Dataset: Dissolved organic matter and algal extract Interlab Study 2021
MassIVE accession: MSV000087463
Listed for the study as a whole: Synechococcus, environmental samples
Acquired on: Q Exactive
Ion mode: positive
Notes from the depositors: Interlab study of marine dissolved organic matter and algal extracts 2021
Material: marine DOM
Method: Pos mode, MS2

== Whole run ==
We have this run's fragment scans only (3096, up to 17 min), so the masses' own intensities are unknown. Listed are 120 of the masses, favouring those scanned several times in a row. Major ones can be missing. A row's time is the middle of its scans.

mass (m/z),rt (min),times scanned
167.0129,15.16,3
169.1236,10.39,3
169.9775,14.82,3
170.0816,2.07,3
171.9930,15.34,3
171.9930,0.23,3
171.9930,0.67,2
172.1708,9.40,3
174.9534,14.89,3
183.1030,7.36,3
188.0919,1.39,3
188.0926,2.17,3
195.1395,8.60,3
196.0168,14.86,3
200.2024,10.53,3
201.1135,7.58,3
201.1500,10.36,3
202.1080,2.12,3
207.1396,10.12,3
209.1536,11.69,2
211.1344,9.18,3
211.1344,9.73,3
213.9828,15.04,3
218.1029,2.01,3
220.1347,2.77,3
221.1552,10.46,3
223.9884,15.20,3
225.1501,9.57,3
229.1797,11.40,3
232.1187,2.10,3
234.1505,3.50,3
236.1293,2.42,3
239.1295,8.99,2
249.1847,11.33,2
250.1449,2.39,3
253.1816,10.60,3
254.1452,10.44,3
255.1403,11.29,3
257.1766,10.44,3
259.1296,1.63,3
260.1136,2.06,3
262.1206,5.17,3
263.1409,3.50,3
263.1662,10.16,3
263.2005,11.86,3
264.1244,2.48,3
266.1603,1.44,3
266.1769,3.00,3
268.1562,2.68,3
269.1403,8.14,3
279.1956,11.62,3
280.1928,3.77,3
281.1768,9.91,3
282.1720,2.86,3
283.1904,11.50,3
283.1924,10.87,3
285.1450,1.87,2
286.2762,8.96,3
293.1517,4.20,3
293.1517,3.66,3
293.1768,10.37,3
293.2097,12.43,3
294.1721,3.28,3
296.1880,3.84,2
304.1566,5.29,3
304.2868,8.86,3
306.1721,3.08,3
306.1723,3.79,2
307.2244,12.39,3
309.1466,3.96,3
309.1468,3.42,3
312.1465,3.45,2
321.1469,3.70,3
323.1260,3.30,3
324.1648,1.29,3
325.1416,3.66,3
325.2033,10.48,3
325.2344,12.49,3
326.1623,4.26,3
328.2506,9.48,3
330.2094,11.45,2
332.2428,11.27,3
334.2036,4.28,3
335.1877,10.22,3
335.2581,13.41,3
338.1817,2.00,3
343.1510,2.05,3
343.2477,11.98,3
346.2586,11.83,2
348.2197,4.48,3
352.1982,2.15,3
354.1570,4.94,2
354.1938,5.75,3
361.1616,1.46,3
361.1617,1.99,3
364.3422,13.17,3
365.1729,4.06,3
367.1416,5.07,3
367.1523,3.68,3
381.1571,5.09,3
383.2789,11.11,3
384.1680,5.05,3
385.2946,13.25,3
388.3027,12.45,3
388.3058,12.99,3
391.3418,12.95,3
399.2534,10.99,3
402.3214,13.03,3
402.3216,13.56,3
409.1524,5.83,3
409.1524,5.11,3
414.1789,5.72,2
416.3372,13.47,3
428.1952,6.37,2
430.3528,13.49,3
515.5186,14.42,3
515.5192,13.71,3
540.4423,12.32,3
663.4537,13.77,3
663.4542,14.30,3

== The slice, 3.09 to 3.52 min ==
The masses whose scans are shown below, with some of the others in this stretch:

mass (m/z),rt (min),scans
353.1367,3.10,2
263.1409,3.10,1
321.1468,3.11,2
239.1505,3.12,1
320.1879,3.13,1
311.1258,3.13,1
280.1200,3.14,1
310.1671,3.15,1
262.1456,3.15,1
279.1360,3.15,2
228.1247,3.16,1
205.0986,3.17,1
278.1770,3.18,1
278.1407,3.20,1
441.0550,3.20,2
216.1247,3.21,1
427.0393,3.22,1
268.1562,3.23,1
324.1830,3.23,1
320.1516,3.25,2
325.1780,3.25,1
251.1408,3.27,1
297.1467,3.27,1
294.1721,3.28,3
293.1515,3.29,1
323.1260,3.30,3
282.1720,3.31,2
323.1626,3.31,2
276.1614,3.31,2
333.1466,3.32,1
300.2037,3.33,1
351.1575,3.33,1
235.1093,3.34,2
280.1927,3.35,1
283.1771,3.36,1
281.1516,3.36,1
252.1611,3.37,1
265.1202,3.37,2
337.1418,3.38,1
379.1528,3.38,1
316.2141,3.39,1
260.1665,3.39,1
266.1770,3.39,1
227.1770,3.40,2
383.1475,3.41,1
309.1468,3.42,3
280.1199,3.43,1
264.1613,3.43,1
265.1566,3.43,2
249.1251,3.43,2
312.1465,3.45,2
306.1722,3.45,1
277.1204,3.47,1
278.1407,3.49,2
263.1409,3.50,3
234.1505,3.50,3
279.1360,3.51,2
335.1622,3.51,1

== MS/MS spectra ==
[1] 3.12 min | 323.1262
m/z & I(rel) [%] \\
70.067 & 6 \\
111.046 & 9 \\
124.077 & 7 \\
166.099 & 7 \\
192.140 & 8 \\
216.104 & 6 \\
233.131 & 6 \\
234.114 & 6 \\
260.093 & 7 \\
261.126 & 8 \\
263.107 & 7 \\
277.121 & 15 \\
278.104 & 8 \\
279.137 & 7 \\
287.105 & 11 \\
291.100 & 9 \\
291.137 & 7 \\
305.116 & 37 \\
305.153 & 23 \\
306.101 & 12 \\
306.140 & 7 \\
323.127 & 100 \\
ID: Ion formula C15H19N2O6+; adduct and structure open.

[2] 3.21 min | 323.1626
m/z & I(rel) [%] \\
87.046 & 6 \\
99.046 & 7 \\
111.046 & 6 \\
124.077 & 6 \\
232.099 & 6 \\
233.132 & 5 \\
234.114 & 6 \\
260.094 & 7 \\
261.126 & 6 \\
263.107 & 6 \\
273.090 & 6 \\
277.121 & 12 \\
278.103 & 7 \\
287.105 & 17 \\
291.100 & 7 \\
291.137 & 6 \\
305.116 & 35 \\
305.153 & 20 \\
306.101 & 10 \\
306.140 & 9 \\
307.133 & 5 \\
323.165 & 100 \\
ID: Ion formula probably C16H23N2O5+. This spectrum alone may not be enough to confirm it.

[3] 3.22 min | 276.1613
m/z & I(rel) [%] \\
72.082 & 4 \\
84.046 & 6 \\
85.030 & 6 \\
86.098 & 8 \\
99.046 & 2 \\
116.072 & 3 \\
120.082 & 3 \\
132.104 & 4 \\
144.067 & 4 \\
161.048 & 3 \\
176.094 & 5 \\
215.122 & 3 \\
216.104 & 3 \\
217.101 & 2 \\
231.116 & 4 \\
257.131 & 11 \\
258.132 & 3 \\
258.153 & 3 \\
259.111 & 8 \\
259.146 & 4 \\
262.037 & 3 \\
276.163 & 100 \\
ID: Ion C16H22NO3+, likely [M+H]+ of C16H21NO3; structure open. This scan alone may not settle the call.

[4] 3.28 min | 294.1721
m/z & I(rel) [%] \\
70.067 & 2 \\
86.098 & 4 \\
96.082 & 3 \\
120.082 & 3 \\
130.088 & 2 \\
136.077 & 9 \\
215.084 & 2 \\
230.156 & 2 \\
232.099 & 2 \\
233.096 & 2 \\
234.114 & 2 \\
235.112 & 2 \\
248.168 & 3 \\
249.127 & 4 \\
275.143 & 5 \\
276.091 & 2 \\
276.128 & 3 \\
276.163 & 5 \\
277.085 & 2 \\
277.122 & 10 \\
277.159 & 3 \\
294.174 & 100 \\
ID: Ion formula C16H24NO4+; adduct and structure open.

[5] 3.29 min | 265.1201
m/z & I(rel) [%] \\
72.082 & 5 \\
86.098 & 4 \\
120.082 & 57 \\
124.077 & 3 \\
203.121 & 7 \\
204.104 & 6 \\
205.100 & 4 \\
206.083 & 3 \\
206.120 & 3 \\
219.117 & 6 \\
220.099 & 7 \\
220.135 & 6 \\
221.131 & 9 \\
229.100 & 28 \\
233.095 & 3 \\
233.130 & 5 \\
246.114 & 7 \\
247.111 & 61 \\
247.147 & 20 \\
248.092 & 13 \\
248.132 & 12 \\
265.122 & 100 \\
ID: Ion formula C13H17N2O4+; adduct and structure open.

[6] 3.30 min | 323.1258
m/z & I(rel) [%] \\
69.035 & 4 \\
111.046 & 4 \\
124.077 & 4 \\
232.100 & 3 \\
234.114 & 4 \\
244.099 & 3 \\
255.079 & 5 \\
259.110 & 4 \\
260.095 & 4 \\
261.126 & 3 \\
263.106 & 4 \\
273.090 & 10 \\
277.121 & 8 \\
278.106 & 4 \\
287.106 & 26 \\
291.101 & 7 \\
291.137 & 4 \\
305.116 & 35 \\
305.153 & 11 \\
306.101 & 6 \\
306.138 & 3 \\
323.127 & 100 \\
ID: Ion formula C15H19N2O6+; adduct and structure open.

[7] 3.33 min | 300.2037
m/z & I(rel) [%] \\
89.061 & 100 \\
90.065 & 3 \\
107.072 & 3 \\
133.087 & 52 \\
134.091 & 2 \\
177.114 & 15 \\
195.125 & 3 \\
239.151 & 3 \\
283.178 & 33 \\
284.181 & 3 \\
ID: Hexaethylene glycol, OCCOCCOCCOCCOCCOCCO; C12H26O7, [M+NH4]+. No standard was run. Class: Organooxygen compounds.
Ranked candidates for C12H26O7 [M+NH4]+: Hexaethylene glycol, OCCOCCOCCOCCOCCOCCO 0.95; something else 0.05

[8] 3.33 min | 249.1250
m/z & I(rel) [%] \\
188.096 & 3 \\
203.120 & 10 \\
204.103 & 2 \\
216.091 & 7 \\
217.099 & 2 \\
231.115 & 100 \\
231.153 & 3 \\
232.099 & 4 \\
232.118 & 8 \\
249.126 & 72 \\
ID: Ion formula C13H17N2O3+; adduct and structure open.

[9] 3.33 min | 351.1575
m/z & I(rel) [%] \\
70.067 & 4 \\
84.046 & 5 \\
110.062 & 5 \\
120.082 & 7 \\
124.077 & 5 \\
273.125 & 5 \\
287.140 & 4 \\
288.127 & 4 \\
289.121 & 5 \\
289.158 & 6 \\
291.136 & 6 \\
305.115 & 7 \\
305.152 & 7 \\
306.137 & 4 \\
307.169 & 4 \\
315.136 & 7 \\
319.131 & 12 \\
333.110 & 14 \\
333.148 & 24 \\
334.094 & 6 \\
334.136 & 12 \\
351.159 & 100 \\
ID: Ion C17H23N2O6+, likely [M+H]+ of C17H22N2O6; structure open.
Ranked candidates for C17H22N2O6 [M+H]+: NC1C2C(CC(=O)O)OCC=C3CN4CCC1(C(=O)C(=O)O)C4CC32 0.12; something else 0.88

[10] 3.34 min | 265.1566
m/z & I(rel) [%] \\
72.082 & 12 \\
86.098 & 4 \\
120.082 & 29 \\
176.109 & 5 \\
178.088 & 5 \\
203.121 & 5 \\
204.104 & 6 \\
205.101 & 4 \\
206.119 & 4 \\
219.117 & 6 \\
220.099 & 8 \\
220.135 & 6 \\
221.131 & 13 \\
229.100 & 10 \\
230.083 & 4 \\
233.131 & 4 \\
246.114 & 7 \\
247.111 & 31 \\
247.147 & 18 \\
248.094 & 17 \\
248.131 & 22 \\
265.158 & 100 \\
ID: Ion C14H21N2O3+, likely [M+H]+ of C14H20N2O3; structure open. Class: Carboxylic acids and derivatives.

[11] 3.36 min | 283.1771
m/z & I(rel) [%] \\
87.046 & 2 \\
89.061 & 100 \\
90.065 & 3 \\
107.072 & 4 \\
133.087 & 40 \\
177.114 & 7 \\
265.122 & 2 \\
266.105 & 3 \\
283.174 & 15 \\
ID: Elutes with scan 7, and the two masses fit one molecule, C12H26O7, as [M+NH4]+ there and [M+H]+ here. [M+H]+ of Hexaethylene glycol (C12H26O7); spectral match. C(COCCO)OCCOCCOCCOCCO. Compound class: Organic oxygen compounds / Organooxygen compounds.

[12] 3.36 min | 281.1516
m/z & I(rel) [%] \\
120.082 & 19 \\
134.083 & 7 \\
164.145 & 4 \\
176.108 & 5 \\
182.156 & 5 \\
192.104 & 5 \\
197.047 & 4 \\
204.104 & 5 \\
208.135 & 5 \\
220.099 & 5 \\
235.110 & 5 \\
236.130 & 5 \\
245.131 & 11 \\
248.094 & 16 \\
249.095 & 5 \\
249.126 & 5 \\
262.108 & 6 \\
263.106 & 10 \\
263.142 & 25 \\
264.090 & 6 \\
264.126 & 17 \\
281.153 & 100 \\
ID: Ion formula C14H21N2O4+; adduct and structure open.
Ranked candidates for C14H20N2O4 [M+H]+: 2-[(4-amino-3-methoxybutanoyl)amino]-3-phenylpropanoic acid, COC(CN)CC(=O)NC(Cc1ccccc1)C(=O)O 0.19; NCCCC(NC(Cc1ccccc1)C(=O)O)C(=O)O 0.17; something else 0.64

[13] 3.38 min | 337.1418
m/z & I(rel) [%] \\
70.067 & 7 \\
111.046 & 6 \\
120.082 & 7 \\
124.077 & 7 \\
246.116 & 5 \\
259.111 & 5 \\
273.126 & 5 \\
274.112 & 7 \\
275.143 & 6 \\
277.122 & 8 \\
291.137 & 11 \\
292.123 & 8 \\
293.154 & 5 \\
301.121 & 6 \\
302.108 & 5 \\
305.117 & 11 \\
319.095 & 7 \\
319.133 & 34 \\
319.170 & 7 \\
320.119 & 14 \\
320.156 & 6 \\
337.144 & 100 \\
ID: Ion C16H21N2O6+, likely [M+H]+ of C16H20N2O6; structure open.

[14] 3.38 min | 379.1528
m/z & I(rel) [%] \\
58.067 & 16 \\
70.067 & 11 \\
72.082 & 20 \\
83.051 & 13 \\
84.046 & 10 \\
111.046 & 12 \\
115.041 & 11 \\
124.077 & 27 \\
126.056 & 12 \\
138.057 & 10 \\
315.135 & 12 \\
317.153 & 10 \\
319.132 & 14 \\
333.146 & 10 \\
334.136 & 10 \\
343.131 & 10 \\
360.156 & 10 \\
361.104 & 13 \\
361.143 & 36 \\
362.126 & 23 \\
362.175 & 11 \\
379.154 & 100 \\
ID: Ion formula C18H23N2O7+; adduct and structure open.

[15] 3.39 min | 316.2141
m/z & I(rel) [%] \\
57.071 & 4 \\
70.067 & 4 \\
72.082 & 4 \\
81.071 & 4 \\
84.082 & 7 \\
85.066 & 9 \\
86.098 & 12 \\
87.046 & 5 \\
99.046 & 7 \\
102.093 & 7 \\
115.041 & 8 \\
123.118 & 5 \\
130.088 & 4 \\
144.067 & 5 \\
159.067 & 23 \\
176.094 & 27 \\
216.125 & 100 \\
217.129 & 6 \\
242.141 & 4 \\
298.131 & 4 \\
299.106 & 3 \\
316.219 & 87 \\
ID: Ranked ion formulas (unconfirmed): C16H30NO5+, score 0.81. If right, neutral C16H29NO5, [M+H]+. Small ions: 115.041 C5H7O3+, 102.093 C5H12NO+, 86.098 C5H12N+, 85.066 C5H9O+, 84.082 C5H10N+.

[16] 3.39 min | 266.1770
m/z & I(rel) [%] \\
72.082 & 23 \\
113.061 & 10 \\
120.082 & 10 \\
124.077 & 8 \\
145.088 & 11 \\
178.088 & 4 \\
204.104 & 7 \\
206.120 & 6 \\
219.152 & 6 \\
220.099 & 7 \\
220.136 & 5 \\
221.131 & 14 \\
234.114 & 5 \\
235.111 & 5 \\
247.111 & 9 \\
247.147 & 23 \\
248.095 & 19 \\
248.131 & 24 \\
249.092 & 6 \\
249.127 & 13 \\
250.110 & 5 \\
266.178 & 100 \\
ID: Ion C15H24NO3+, likely [M+H]+ of C15H23NO3; structure open.

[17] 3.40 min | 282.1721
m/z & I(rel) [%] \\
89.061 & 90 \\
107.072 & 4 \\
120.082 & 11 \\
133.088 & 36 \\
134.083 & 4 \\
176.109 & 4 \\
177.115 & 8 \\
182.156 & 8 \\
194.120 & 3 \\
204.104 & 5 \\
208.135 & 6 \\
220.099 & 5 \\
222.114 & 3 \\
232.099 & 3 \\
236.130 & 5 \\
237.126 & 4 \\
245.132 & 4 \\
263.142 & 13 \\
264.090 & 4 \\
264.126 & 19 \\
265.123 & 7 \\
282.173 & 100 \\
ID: Ion C15H24NO4+, likely [M+H]+ of C15H23NO4; structure open.

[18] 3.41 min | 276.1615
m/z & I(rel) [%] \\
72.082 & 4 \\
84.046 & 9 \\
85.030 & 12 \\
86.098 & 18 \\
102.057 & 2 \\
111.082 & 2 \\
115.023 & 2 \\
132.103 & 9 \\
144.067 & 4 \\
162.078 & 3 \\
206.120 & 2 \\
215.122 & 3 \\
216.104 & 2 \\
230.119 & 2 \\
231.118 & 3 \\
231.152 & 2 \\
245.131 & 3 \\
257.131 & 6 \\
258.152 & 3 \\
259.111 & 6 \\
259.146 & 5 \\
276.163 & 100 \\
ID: Ion C16H22NO3+, likely [M+H]+ of C16H21NO3; structure open.

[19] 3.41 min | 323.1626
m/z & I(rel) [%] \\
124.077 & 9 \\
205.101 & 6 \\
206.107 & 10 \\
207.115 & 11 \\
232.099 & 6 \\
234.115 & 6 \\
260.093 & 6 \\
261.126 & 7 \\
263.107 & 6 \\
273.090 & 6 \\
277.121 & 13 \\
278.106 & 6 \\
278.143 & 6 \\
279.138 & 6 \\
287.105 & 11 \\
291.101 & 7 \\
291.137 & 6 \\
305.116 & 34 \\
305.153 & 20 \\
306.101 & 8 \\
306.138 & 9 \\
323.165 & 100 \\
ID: Ion formula probably C16H23N2O5+. This spectrum alone may not be enough to confirm it.

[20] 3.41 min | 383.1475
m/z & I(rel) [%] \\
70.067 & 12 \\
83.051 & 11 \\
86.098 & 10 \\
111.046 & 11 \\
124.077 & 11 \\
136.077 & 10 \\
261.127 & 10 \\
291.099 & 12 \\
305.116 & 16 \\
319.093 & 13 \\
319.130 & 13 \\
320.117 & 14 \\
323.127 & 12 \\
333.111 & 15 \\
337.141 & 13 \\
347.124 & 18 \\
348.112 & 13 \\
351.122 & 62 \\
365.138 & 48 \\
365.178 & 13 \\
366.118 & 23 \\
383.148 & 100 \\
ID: Losses from the precursor: H2O to 365.138, CH4O to 351.122, H2O + NH3 to 348.112, C2H4O2 to 323.127. Small ions: 136.077 C8H10NO+, 124.077 C7H10NO+, 111.046 C6H7O2+, 86.098 C5H12N+, 83.051 C5H7O+. Often a marker: 136.077 (tyrosine immonium), 86.098 (leucine or isoleucine immonium); isomers are possible.

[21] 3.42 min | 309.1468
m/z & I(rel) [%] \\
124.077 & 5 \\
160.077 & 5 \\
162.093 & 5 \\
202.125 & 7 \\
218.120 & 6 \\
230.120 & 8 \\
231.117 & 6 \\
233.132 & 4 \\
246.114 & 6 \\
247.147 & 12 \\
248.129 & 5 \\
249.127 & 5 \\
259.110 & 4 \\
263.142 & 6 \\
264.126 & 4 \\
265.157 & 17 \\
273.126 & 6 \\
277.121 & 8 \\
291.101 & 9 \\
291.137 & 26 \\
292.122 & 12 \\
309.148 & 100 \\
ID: Ion formula C15H21N2O5+; adduct and structure open.

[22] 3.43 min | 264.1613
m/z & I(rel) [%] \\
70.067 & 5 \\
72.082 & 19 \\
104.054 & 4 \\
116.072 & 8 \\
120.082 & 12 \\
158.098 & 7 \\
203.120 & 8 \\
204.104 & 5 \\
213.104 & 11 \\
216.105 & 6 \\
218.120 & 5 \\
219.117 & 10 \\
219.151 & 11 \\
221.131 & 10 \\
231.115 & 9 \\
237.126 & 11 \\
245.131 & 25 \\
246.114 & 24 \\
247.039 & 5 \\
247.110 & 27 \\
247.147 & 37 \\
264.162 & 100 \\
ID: Ion C15H22NO3+, likely [M+H]+ of C15H21NO3; structure open.

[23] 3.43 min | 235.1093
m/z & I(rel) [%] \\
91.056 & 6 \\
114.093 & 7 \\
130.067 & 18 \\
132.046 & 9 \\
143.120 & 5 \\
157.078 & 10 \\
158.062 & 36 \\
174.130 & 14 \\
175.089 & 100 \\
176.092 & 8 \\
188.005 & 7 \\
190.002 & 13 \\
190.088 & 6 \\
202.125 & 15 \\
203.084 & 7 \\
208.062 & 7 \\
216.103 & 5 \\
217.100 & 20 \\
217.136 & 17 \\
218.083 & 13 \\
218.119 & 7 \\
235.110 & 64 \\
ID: Ion formula C12H15N2O3+; adduct and structure open.

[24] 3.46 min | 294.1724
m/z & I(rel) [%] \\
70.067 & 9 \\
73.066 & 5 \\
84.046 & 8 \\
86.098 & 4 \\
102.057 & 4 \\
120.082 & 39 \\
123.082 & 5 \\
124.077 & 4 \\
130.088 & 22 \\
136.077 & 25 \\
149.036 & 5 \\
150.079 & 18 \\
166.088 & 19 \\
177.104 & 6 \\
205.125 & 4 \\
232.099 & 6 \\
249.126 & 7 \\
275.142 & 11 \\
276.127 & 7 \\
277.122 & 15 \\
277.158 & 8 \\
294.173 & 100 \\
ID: Ion formula C16H24NO4+; adduct and structure open. Class: Carboxylic acids and derivatives.

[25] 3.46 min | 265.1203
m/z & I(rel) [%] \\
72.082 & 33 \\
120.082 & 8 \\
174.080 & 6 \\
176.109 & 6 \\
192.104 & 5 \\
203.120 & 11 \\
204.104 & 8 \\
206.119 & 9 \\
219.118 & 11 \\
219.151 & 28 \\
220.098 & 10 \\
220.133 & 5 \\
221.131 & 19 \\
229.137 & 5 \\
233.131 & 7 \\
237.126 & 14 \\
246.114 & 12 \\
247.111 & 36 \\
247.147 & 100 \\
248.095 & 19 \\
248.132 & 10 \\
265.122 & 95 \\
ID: Ion formula C13H17N2O4+; adduct and structure open.

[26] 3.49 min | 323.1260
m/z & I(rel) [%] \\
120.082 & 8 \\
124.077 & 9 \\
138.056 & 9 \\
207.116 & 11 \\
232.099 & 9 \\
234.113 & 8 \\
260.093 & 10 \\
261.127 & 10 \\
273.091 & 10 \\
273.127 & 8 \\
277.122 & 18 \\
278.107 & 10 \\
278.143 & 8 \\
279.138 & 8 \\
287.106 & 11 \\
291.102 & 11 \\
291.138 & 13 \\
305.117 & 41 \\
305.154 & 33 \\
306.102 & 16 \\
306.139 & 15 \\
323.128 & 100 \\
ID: Ion formula C15H19N2O6+; adduct and structure open.

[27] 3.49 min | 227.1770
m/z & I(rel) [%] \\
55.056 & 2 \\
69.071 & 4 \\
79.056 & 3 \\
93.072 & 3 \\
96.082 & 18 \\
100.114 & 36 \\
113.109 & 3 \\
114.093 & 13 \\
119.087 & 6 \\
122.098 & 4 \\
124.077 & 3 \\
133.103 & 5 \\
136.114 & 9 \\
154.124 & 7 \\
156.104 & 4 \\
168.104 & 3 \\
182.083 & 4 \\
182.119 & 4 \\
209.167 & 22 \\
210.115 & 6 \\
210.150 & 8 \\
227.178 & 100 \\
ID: Ion formula C12H23N2O2+; adduct and structure open.

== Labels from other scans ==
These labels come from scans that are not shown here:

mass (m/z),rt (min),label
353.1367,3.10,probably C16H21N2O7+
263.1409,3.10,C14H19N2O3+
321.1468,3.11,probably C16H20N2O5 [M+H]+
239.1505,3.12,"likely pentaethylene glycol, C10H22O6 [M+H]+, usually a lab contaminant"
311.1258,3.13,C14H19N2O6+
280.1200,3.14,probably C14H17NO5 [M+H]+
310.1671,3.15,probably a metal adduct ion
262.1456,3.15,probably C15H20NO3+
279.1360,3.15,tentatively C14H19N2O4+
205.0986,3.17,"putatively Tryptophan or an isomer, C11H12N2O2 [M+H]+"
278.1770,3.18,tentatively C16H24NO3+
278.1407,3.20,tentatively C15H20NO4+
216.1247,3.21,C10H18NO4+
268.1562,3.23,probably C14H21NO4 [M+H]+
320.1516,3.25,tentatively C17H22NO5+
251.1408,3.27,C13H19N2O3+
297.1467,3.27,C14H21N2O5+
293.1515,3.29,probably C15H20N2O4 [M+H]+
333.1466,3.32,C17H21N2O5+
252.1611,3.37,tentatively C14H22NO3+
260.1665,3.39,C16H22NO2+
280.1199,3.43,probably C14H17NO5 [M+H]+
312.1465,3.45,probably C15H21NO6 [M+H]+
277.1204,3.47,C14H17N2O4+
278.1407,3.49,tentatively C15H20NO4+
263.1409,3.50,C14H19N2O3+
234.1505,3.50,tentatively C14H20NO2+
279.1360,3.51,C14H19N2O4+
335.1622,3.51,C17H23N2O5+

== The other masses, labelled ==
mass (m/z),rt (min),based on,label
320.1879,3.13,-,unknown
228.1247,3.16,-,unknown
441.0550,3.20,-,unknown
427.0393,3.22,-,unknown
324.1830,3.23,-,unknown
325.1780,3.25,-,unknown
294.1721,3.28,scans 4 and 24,C16H24NO4+
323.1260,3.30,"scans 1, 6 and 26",C15H19N2O6+
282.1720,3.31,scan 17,probably C15H23NO4 [M+H]+
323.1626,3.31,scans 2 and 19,tentatively C16H23N2O5+
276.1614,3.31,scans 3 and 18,probably C16H21NO3 [M+H]+
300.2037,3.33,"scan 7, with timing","probably [M+NH4]+ of the molecule that gives 283.1771 (putatively Hexaethylene glycol), usually a lab contaminant"
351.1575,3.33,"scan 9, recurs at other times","probably C17H22N2O6 [M+H]+ (perhaps background, or a peak's tail)"
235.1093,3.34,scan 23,C12H15N2O3+
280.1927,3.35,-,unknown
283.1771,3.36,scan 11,"putatively Hexaethylene glycol, C12H26O7 [M+H]+, usually a lab contaminant"
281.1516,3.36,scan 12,C14H21N2O4+
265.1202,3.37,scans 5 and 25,C13H17N2O4+
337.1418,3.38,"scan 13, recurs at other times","probably C16H20N2O6 [M+H]+ (perhaps background, or a peak's tail)"
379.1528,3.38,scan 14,C18H23N2O7+
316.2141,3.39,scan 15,unknown
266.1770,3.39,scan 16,probably C15H23NO3 [M+H]+
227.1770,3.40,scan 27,C12H23N2O2+
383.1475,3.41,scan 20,unknown
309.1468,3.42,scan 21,C15H21N2O5+
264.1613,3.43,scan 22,probably C15H21NO3 [M+H]+
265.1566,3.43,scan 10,probably C14H20N2O3 [M+H]+
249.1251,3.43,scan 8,C13H17N2O3+
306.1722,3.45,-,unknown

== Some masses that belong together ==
- At 3.36 min, 2 masses probably come from one molecule, putatively Hexaethylene glycol (C12H26O7), usually a lab contaminant: 283.1771 [M+H]+ and 300.2037 [M+NH4]+.